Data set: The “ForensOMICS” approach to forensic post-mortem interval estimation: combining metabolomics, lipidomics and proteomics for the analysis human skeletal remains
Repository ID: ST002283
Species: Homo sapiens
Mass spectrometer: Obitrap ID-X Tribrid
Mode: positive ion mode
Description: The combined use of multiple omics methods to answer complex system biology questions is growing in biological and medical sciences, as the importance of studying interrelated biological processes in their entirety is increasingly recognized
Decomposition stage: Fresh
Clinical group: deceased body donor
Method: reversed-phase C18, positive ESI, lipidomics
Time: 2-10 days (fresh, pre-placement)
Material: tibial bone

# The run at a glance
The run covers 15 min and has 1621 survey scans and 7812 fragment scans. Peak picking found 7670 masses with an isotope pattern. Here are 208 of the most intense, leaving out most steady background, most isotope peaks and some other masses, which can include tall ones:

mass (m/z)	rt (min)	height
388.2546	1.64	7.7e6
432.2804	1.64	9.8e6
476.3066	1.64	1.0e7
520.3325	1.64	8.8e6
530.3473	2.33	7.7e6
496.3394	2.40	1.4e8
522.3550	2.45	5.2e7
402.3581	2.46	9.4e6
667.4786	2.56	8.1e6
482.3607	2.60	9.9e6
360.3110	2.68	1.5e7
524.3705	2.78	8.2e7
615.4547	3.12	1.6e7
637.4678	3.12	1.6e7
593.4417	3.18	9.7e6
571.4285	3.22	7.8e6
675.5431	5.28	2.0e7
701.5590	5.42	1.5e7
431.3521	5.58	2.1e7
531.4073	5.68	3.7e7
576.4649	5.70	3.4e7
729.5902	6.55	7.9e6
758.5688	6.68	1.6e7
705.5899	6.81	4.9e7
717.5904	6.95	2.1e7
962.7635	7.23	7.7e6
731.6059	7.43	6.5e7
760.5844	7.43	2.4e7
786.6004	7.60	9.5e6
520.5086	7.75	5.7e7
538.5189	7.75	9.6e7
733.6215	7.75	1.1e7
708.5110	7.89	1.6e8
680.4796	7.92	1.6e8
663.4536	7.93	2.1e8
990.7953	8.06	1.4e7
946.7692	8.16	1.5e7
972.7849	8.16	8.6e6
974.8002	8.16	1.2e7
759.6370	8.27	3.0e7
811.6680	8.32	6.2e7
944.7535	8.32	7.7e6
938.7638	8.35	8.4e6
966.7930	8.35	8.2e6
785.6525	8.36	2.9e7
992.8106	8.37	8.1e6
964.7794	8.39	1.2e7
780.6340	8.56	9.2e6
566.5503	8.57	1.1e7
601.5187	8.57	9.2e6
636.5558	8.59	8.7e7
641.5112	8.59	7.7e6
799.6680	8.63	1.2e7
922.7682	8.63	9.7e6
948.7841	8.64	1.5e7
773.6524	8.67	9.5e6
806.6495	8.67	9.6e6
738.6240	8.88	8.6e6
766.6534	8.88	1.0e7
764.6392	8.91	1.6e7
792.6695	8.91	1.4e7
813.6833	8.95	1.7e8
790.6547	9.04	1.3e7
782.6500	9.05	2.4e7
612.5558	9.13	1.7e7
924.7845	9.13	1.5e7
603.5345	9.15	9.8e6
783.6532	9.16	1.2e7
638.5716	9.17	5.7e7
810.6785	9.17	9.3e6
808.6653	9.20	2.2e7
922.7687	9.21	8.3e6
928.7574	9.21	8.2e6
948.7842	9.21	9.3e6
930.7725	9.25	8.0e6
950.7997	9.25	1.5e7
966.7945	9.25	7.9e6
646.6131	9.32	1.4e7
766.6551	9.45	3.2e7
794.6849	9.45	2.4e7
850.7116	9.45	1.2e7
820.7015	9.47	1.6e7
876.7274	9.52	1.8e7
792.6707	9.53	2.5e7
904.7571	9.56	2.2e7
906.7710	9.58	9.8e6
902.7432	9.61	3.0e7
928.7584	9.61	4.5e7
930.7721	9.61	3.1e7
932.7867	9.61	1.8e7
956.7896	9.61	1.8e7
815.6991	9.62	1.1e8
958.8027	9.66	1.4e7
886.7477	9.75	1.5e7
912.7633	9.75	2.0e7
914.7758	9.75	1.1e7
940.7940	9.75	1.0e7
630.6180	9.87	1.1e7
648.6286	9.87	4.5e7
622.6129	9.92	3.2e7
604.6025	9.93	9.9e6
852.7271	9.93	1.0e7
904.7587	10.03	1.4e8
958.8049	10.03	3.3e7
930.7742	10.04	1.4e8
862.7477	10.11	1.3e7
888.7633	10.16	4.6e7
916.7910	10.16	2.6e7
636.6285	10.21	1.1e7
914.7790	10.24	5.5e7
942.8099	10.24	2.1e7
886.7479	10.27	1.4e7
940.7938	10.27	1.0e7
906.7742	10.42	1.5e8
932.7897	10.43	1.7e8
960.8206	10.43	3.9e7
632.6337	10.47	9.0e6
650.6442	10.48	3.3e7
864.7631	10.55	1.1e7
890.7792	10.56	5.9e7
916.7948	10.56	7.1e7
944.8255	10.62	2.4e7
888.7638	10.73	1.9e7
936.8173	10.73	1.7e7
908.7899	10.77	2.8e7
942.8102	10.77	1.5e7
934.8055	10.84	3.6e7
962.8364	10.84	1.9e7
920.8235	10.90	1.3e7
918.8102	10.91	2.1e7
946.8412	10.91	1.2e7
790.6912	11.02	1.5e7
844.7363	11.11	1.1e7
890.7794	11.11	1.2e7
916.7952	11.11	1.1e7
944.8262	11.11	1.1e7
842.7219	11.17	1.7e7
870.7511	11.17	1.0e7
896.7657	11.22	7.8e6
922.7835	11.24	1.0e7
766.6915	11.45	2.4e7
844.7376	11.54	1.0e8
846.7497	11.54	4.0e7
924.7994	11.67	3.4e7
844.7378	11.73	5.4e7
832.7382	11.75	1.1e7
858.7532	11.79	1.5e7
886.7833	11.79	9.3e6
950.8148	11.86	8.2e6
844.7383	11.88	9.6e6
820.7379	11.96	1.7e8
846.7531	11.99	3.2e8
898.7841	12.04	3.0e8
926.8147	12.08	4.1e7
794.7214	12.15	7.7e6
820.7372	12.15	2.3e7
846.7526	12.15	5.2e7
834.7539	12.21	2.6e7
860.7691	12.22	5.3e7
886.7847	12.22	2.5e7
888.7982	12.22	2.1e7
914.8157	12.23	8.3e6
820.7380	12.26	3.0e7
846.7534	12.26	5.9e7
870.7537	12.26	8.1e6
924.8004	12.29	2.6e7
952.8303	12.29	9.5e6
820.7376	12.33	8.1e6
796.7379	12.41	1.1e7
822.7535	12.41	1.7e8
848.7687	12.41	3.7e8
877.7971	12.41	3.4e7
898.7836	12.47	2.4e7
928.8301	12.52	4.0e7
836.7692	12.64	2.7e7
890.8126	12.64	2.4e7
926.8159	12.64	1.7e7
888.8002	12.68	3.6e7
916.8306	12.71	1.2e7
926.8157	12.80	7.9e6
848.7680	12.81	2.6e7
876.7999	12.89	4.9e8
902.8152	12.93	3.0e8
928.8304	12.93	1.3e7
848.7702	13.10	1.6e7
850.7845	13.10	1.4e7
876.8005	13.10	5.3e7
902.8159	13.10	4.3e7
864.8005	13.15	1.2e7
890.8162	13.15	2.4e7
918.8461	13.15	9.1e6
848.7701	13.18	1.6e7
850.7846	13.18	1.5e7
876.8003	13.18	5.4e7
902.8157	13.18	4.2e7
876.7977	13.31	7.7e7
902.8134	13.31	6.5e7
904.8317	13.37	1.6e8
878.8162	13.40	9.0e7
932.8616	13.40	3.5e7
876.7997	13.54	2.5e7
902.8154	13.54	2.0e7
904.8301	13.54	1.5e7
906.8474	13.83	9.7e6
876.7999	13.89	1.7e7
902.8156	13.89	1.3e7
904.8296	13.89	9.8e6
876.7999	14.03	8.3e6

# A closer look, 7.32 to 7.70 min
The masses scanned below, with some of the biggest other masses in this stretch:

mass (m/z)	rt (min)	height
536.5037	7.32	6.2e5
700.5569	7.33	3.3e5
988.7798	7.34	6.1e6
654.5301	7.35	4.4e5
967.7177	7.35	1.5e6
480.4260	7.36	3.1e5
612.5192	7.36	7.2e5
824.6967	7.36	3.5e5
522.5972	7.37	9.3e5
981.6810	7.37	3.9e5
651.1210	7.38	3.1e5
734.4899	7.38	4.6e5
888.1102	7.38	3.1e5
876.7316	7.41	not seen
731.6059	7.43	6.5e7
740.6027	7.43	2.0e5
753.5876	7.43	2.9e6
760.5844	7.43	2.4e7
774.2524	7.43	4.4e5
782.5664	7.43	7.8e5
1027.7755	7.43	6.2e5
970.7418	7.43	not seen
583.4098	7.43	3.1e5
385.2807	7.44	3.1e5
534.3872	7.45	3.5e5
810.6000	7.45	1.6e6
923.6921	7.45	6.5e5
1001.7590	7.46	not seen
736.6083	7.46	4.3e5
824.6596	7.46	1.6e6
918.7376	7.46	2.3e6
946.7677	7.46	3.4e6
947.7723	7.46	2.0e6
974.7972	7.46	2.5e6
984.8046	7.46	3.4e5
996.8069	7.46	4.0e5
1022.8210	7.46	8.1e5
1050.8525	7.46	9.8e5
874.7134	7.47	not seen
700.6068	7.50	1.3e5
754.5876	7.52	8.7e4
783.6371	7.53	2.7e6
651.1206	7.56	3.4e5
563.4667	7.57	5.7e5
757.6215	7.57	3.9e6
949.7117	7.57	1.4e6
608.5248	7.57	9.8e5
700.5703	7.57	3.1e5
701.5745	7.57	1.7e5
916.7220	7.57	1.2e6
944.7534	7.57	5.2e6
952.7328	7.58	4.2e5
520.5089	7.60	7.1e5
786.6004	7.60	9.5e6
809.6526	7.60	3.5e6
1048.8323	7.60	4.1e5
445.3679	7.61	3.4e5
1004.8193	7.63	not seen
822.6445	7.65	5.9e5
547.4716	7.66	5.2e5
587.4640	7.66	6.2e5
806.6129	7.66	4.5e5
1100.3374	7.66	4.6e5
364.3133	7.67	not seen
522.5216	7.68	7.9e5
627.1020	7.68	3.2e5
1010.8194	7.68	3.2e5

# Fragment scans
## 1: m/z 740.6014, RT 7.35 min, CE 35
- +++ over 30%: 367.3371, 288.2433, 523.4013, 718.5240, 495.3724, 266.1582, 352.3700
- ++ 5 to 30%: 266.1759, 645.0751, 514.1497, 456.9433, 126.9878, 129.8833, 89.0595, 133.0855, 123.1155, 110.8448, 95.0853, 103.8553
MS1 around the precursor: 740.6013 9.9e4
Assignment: Best ion formula, uncertain: C43H82NO8+. This scan alone may not settle the call.

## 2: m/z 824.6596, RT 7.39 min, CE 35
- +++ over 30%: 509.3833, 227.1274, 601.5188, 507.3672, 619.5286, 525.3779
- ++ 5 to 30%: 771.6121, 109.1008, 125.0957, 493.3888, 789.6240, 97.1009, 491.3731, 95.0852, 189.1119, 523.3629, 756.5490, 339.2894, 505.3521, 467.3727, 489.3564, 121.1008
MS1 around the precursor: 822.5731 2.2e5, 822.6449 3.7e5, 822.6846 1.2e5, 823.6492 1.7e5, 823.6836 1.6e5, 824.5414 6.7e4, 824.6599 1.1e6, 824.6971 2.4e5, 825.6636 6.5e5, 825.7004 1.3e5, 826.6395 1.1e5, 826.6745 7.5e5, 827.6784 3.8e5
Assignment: Best ion formula, uncertain: C48H90NO9+.
Peak formulas, by exact mass: m/z 789.6240 C48H85O8+ (H2O + NH3 lost); m/z 771.6121 C48H83O7+ (2 H2O + NH3 lost); m/z 619.5286 C39H71O5+; m/z 601.5188 C39H69O4+; m/z 525.3779 C30H53O7+; m/z 523.3629 C30H51O7+; m/z 509.3833 C30H53O6+; m/z 507.3672 C30H51O6+; m/z 493.3888 C30H53O5+; m/z 491.3731 C30H51O5+; m/z 467.3727 C28H51O5+; m/z 339.2894 C21H39O3+; m/z 227.1274 C12H19O4+; m/z 189.1119 C9H17O4+; m/z 125.0957 C8H13O+; m/z 121.1008 C9H13+; m/z 109.1008 C8H13+; m/z 97.1009 C7H13+; m/z 95.0852 C7H11+

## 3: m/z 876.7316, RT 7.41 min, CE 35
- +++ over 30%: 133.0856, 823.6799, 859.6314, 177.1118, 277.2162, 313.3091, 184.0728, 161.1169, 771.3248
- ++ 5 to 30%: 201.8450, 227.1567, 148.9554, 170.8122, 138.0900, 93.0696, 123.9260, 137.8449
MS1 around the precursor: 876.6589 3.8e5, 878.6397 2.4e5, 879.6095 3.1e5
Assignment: Small ions: 161.1169 C8H17O3+, 133.0856 C6H13O3+, 93.0696 C7H9+. Often a marker: 133.0856 (polyethylene glycol unit); isomers are possible.

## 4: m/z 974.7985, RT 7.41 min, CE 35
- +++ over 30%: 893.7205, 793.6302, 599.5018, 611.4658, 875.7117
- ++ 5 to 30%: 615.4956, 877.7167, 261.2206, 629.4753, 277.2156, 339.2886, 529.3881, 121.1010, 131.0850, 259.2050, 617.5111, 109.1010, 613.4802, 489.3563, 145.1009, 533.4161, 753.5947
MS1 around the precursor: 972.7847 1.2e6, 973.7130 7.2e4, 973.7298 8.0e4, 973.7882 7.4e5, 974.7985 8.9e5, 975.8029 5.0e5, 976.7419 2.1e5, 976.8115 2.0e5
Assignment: Small ions: 145.1009 C11H13+, 131.0850 C10H11+, 121.1010 C9H13+, 109.1010 C8H13+.

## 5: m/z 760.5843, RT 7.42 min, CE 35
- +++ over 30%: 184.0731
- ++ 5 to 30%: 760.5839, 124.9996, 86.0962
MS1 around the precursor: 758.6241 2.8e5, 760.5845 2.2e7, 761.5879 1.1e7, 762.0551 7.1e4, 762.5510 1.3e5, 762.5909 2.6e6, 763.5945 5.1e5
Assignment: Likely formula C42H82NO8P ([M+H]+, ion C42H83NO8P+). Confidence 0.94. Class: Glycerophospholipids.
Peak formulas, by exact mass: m/z 760.5839 precursor; m/z 184.0731 C5H15NO4P+; m/z 124.9996 C2H6O4P+; m/z 86.0962 C5H12N+

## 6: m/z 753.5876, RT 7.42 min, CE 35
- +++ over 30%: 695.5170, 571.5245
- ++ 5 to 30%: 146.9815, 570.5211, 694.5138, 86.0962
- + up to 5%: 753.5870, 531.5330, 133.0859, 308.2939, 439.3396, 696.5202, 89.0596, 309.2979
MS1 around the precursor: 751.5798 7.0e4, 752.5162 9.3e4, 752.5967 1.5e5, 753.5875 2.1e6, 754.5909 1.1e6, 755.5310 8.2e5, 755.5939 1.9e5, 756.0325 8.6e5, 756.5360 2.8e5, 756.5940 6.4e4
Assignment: Best ion formula, uncertain: C41H83N2NaO6P+. Confidence 0.85. Class: Sphingolipids.
Peak formulas, by exact mass: m/z 753.5870 precursor; m/z 694.5138 C38H74NNaO6P+ (C3H9N lost); m/z 146.9815 C2H5NaO4P+; m/z 86.0962 C5H12N+

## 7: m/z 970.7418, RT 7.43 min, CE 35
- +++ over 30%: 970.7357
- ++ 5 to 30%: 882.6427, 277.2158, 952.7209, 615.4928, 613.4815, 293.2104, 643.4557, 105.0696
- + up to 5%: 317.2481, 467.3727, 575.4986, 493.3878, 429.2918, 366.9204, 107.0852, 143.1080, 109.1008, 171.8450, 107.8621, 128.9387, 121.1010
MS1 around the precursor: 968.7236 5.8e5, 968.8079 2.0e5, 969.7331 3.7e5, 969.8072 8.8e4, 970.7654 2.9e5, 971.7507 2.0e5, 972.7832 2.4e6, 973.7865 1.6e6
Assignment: Small ions: 121.1010 C9H13+, 109.1008 C8H13+, 107.0852 C8H11+, 105.0696 C8H9+.

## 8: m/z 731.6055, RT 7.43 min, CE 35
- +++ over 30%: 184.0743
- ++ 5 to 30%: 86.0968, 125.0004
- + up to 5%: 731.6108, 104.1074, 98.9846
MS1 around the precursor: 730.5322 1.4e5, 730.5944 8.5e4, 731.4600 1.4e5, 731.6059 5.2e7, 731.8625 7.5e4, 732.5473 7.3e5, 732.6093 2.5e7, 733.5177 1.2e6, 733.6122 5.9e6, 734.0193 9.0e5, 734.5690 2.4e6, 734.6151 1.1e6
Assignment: Level 3: SM 36:1;O2 | C41H83N2O6P | [M+H]+.
Peak formulas, by exact mass: m/z 731.6108 precursor; m/z 125.0004 C2H6O4P+; m/z 86.0968 C5H12N+

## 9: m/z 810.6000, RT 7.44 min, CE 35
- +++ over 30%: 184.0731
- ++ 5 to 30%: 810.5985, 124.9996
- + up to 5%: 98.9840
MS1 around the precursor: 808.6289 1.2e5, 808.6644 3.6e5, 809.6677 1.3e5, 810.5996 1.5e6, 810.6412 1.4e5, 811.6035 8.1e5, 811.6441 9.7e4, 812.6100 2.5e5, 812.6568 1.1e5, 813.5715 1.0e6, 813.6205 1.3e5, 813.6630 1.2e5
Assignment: Likely formula C46H84NO8P ([M+H]+, ion C46H85NO8P+). Confidence 0.95. Class: Glycerophospholipids.
Peak formulas, by exact mass: m/z 810.5985 precursor; m/z 184.0731 C5H15NO4P+; m/z 124.9996 C2H6O4P+

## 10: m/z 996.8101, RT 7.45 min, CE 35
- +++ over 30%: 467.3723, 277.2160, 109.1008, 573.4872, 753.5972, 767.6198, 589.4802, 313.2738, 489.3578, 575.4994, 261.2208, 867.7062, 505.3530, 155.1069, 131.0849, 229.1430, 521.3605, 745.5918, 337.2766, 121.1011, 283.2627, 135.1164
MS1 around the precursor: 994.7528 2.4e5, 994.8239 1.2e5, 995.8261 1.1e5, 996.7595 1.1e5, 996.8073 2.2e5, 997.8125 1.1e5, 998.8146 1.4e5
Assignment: Small ions: 135.1164 C10H15+, 131.0849 C10H11+, 121.1011 C9H13+, 109.1008 C8H13+.

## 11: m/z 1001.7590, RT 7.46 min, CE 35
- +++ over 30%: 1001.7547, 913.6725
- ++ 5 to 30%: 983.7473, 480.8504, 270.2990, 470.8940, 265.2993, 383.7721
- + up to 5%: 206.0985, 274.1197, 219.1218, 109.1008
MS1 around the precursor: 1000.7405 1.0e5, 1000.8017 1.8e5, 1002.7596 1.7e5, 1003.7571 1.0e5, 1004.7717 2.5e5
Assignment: Best ion formula, uncertain: C65H102NaO6+. Another ion of the same compound would help confirm this.

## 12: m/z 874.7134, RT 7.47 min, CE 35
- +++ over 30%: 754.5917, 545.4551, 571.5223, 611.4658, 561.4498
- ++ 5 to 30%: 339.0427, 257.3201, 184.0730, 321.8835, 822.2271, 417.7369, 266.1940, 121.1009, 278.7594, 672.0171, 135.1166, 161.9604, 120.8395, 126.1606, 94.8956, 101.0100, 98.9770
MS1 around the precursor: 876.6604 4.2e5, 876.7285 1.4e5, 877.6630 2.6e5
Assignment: Best ion formula, uncertain: C53H96NO8+. This scan alone may not settle the call. Some main peaks are unassigned, so the spectrum may be mixed.

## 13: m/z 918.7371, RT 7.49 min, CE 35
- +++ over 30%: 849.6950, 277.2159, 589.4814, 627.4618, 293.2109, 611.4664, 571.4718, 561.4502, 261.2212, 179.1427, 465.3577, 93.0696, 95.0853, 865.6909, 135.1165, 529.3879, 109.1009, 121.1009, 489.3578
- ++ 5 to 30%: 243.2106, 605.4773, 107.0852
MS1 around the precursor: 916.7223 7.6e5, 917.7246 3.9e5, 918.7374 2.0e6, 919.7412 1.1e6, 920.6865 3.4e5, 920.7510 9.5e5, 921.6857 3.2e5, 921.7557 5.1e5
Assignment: Best ion formula, uncertain: C55H100NO9+. Confidence 0.80.
Peak formulas, by exact mass: m/z 865.6909 C55H93O7+ (2 H2O + NH3 lost); m/z 605.4773 C37H65O6+; m/z 589.4814 C37H65O5+; m/z 571.4718 C37H63O4+; m/z 561.4502 C35H61O5+; m/z 529.3879 C33H53O5+; m/z 489.3578 C30H49O5+; m/z 465.3577 C28H49O5+; m/z 293.2109 C18H29O3+; m/z 277.2159 C18H29O2+; m/z 261.2212 C18H29O+; m/z 243.2106 C18H27+; m/z 179.1427 C12H19O+; m/z 135.1165 C10H15+; m/z 121.1009 C9H13+; m/z 109.1009 C8H13+; m/z 107.0852 C8H11+; m/z 95.0853 C7H11+; m/z 93.0696 C7H9+

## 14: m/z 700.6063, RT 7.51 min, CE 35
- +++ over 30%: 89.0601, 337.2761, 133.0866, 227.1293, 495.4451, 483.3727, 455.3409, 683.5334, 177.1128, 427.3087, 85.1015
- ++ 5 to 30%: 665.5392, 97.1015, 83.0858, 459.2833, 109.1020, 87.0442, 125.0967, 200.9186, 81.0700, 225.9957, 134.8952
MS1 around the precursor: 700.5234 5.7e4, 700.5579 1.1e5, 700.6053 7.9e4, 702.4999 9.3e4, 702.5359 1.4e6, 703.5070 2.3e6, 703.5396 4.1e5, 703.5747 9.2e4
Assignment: Best ion formula, uncertain: C41H82NO7+. The spectrum may be mixed.

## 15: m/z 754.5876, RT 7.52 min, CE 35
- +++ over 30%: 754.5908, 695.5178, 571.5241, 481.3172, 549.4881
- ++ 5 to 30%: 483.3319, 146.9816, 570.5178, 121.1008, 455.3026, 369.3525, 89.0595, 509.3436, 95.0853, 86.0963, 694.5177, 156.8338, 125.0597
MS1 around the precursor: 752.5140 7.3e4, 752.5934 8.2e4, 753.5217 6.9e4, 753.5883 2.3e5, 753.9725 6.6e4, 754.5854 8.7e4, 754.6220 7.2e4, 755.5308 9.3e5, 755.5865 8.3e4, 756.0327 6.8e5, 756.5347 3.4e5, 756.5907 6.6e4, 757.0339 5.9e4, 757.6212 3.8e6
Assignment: Best ion formula, uncertain: C41H83N2NaO6P+. Confidence 0.77. Class: Sphingolipids. What was isolated is the M+1 isotope of that ion. The spectrum may be mixed.

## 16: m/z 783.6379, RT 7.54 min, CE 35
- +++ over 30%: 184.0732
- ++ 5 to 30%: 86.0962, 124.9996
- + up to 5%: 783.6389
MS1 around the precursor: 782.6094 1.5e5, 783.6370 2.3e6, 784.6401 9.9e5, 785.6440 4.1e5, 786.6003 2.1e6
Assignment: Likely formula C45H87N2O6P ([M+H]+, ion C45H88N2O6P+). Confidence 0.97. Class: Sphingolipids.
Peak formulas, by exact mass: m/z 783.6389 precursor; m/z 184.0732 C5H15NO4P+; m/z 124.9996 C2H6O4P+; m/z 86.0962 C5H12N+

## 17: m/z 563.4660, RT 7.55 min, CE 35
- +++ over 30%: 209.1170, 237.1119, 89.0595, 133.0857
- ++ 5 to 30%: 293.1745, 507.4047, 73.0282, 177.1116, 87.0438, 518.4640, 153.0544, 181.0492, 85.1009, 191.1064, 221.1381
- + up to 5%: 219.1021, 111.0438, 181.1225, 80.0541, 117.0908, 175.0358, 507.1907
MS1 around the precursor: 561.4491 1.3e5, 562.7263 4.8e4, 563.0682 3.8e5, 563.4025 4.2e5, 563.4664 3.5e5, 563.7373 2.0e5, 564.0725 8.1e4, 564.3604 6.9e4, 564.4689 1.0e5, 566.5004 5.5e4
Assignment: Likely formula C35H62O5 ([M+H]+, ion C35H63O5+). This scan alone may not settle the call. Confidence 0.90. The spectrum may be mixed.
Peak formulas, by exact mass: m/z 507.4047 C31H55O5+ (C4H8 lost); m/z 293.1745 C17H25O4+; m/z 237.1119 C13H17O4+; m/z 209.1170 C12H17O3+; m/z 191.1064 C12H15O2+; m/z 181.0492 C9H9O4+; m/z 153.0544 C8H9O3+; m/z 87.0438 C4H7O2+; m/z 85.1009 C6H13+; m/z 73.0282 C3H5O2+

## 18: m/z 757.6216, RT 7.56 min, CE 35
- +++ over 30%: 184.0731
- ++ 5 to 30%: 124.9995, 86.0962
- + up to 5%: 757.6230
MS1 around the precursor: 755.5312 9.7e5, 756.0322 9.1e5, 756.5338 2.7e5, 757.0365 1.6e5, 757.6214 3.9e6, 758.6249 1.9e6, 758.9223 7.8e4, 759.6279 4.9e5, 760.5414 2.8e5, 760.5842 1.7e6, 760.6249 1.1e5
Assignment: [M+H]+ of SM 38:2;O2, C43H85N2O6P. Confidence 0.96.
Peak formulas, by exact mass: m/z 757.6230 precursor; m/z 184.0731 C5H15NO4P+; m/z 124.9995 C2H6O4P+; m/z 86.0962 C5H12N+

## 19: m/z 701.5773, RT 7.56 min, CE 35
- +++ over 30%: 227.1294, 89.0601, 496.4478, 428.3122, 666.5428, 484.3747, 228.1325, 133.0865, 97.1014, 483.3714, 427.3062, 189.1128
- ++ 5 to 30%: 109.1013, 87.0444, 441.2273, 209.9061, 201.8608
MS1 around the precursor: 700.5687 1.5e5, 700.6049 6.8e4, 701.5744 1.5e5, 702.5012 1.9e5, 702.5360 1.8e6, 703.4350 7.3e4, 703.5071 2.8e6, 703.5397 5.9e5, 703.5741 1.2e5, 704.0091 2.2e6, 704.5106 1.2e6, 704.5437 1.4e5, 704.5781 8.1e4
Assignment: Small ions: 109.1013 C8H13+, 97.1014 C7H13+, 89.0601 C4H9O2+, 87.0444 C4H7O2+. Often a marker: 89.0601 (polyethylene glycol unit); isomers are possible.

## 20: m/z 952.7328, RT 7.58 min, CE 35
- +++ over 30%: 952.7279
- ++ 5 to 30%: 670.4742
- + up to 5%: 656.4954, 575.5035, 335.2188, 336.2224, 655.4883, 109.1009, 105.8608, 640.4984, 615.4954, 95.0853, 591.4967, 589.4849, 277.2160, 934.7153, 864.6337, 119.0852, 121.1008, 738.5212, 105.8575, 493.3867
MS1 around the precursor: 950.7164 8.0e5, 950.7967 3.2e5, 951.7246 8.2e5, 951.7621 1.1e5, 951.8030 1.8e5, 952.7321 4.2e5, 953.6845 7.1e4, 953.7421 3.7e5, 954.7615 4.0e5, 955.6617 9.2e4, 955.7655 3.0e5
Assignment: Small ions: 121.1008 C9H13+, 119.0852 C9H11+, 109.1009 C8H13+, 95.0853 C7H11+.

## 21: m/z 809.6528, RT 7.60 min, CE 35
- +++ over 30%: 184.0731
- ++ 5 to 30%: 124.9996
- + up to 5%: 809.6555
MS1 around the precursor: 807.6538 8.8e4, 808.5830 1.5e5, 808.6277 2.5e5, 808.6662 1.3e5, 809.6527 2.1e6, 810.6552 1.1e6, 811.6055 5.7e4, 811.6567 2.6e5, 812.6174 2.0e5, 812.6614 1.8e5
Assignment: Likely formula C47H89N2O6P ([M+H]+, ion C47H90N2O6P+). Confidence 0.83.
Peak formulas, by exact mass: m/z 809.6555 precursor; m/z 184.0731 C5H15NO4P+; m/z 124.9996 C2H6O4P+

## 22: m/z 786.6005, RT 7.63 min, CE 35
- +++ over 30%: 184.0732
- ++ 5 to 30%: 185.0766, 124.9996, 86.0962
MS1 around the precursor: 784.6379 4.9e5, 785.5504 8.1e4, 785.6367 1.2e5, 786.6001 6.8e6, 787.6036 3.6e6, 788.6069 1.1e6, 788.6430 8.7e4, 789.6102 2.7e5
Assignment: The ion is C44H85NO8P+. Confidence 1.00. Class: Glycerophospholipids.
Peak formulas, by exact mass: m/z 184.0732 C5H15NO4P+; m/z 124.9996 C2H6O4P+; m/z 86.0962 C5H12N+

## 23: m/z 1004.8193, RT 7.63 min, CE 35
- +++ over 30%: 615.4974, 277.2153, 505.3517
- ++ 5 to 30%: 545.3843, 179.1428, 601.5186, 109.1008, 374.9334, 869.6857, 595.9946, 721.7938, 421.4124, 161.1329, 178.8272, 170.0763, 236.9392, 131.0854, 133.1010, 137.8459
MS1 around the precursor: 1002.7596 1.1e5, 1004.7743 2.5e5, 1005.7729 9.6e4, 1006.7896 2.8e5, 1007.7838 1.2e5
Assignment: Small ions: 133.1010 C10H13+, 131.0854 C10H11+, 109.1008 C8H13+.

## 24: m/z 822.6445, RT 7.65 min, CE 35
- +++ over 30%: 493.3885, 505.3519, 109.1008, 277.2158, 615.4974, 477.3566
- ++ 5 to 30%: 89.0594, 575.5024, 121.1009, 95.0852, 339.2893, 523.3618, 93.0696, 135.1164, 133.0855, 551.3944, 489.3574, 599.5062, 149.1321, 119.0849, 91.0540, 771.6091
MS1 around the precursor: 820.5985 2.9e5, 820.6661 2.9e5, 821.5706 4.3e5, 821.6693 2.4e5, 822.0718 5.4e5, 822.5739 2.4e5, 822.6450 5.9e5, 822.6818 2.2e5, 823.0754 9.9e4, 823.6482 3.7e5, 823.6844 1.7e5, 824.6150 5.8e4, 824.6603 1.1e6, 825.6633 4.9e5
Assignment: Best ion formula, uncertain: C48H88NO9+. The spectrum may be mixed.
Peak formulas, by exact mass: m/z 615.4974 C39H67O5+; m/z 575.5024 C37H67O4+; m/z 551.3944 C32H55O7+; m/z 523.3618 C30H51O7+; m/z 505.3519 C30H49O6+; m/z 493.3885 C30H53O5+; m/z 489.3574 C30H49O5+; m/z 477.3566 C29H49O5+; m/z 339.2893 C21H39O3+; m/z 277.2158 C18H29O2+; m/z 149.1321 C11H17+; m/z 135.1164 C10H15+; m/z 121.1009 C9H13+; m/z 119.0849 C9H11+; m/z 109.1008 C8H13+; m/z 95.0852 C7H11+; m/z 93.0696 C7H9+; m/z 91.0540 C7H7+

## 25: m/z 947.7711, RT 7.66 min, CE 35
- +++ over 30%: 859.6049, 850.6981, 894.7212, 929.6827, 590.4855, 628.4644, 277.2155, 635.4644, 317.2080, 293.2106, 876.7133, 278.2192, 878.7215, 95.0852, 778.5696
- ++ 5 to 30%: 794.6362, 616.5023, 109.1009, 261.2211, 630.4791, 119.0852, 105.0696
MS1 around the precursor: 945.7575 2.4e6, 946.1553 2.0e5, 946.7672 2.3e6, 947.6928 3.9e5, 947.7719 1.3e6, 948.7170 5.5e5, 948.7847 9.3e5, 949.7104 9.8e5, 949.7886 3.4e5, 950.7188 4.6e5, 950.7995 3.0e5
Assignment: Best ion formula, uncertain: C57H104NO9+. What was isolated is the M+1 isotope of that ion.

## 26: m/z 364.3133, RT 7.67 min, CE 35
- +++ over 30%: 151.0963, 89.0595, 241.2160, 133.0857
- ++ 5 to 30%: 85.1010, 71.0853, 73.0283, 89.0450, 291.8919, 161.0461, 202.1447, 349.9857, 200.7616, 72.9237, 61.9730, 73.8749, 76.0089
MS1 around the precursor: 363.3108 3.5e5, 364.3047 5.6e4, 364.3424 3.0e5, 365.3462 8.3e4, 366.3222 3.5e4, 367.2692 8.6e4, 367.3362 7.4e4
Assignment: Small ions: 151.0963 C6H15O4+, 133.0857 C6H13O3+, 89.0595 C4H9O2+, 85.1010 C6H13+, 73.0283 C3H5O2+, 71.0853 C5H11+. Often a marker: 133.0857 (polyethylene glycol unit), 89.0595 (polyethylene glycol unit); isomers are possible.

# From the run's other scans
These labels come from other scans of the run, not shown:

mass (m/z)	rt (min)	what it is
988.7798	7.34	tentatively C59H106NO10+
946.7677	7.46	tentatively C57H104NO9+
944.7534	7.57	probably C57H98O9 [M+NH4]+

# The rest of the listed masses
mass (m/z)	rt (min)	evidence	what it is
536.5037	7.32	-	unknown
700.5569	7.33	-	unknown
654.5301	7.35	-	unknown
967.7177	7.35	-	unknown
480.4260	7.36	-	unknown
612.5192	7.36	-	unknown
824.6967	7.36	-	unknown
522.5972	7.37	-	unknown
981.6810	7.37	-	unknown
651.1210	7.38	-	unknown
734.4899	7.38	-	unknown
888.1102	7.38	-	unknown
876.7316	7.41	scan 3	unknown
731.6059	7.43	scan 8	SM 36:1;O2, C41H83N2O6P [M+H]+
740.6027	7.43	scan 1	tentatively C43H82NO8+
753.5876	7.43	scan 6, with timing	probably [M+Na]+ of the molecule that gives 731.6059 (SM 36:1;O2)
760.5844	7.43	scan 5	probably C42H82NO8P [M+H]+
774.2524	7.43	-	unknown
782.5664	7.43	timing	probably [M+Na]+ of the molecule that gives 760.5844 (C42H82NO8P)
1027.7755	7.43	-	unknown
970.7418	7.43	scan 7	unknown
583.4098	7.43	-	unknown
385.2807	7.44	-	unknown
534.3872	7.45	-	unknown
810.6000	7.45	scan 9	probably C46H84NO8P [M+H]+
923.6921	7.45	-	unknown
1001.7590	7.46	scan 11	tentatively C65H102NaO6+ (not in the survey scan, so doubtful)
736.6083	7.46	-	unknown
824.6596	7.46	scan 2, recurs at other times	tentatively C48H90NO9+ (perhaps background, or a peak's tail)
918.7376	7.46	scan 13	tentatively C55H100NO9+
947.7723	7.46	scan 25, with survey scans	probably an isotope peak of 946.7677
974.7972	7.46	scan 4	unknown
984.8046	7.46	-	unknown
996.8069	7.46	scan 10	unknown
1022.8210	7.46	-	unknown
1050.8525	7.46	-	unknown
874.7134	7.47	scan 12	tentatively C53H96NO8+ (the spectrum may be mixed) (not in the survey scan, so doubtful)
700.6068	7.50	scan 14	tentatively C41H82NO7+ (the spectrum may be mixed)
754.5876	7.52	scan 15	perhaps an isotope peak of C41H83N2NaO6P+
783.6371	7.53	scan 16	probably C45H87N2O6P [M+H]+
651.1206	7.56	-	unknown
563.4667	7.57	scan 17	probably C35H62O5 [M+H]+ (the spectrum may be mixed)
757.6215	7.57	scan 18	SM 38:2;O2, C43H85N2O6P [M+H]+
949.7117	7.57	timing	probably [M+Na]+ of the molecule that gives 944.7534 (C57H98O9)
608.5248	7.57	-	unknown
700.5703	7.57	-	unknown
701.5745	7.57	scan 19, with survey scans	probably an isotope peak of 700.5703
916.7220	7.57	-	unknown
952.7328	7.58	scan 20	unknown
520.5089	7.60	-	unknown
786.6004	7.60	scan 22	C44H85NO8P+
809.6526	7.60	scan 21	probably C47H89N2O6P [M+H]+
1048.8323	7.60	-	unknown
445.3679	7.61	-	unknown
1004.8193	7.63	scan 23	unknown
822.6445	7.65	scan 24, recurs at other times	tentatively C48H88NO9+ (the spectrum may be mixed) (perhaps background, or a peak's tail)
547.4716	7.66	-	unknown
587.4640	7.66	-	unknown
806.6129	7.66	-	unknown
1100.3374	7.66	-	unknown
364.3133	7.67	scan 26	unknown
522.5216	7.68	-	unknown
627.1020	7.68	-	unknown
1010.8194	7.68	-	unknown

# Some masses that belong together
- At 7.43 min, 2 masses probably come from one molecule, SM 36:1;O2 (C41H83N2O6P): 731.6059 [M+H]+ and 753.5876 [M+Na]+.
- At 7.43 min, 2 masses probably come from one molecule, C42H82NO8P: 760.5844 [M+H]+ and 782.5664 [M+Na]+.
- At 7.57 min, 2 masses probably come from one molecule, C57H98O9: 944.7534 [M+NH4]+ and 949.7117 [M+Na]+.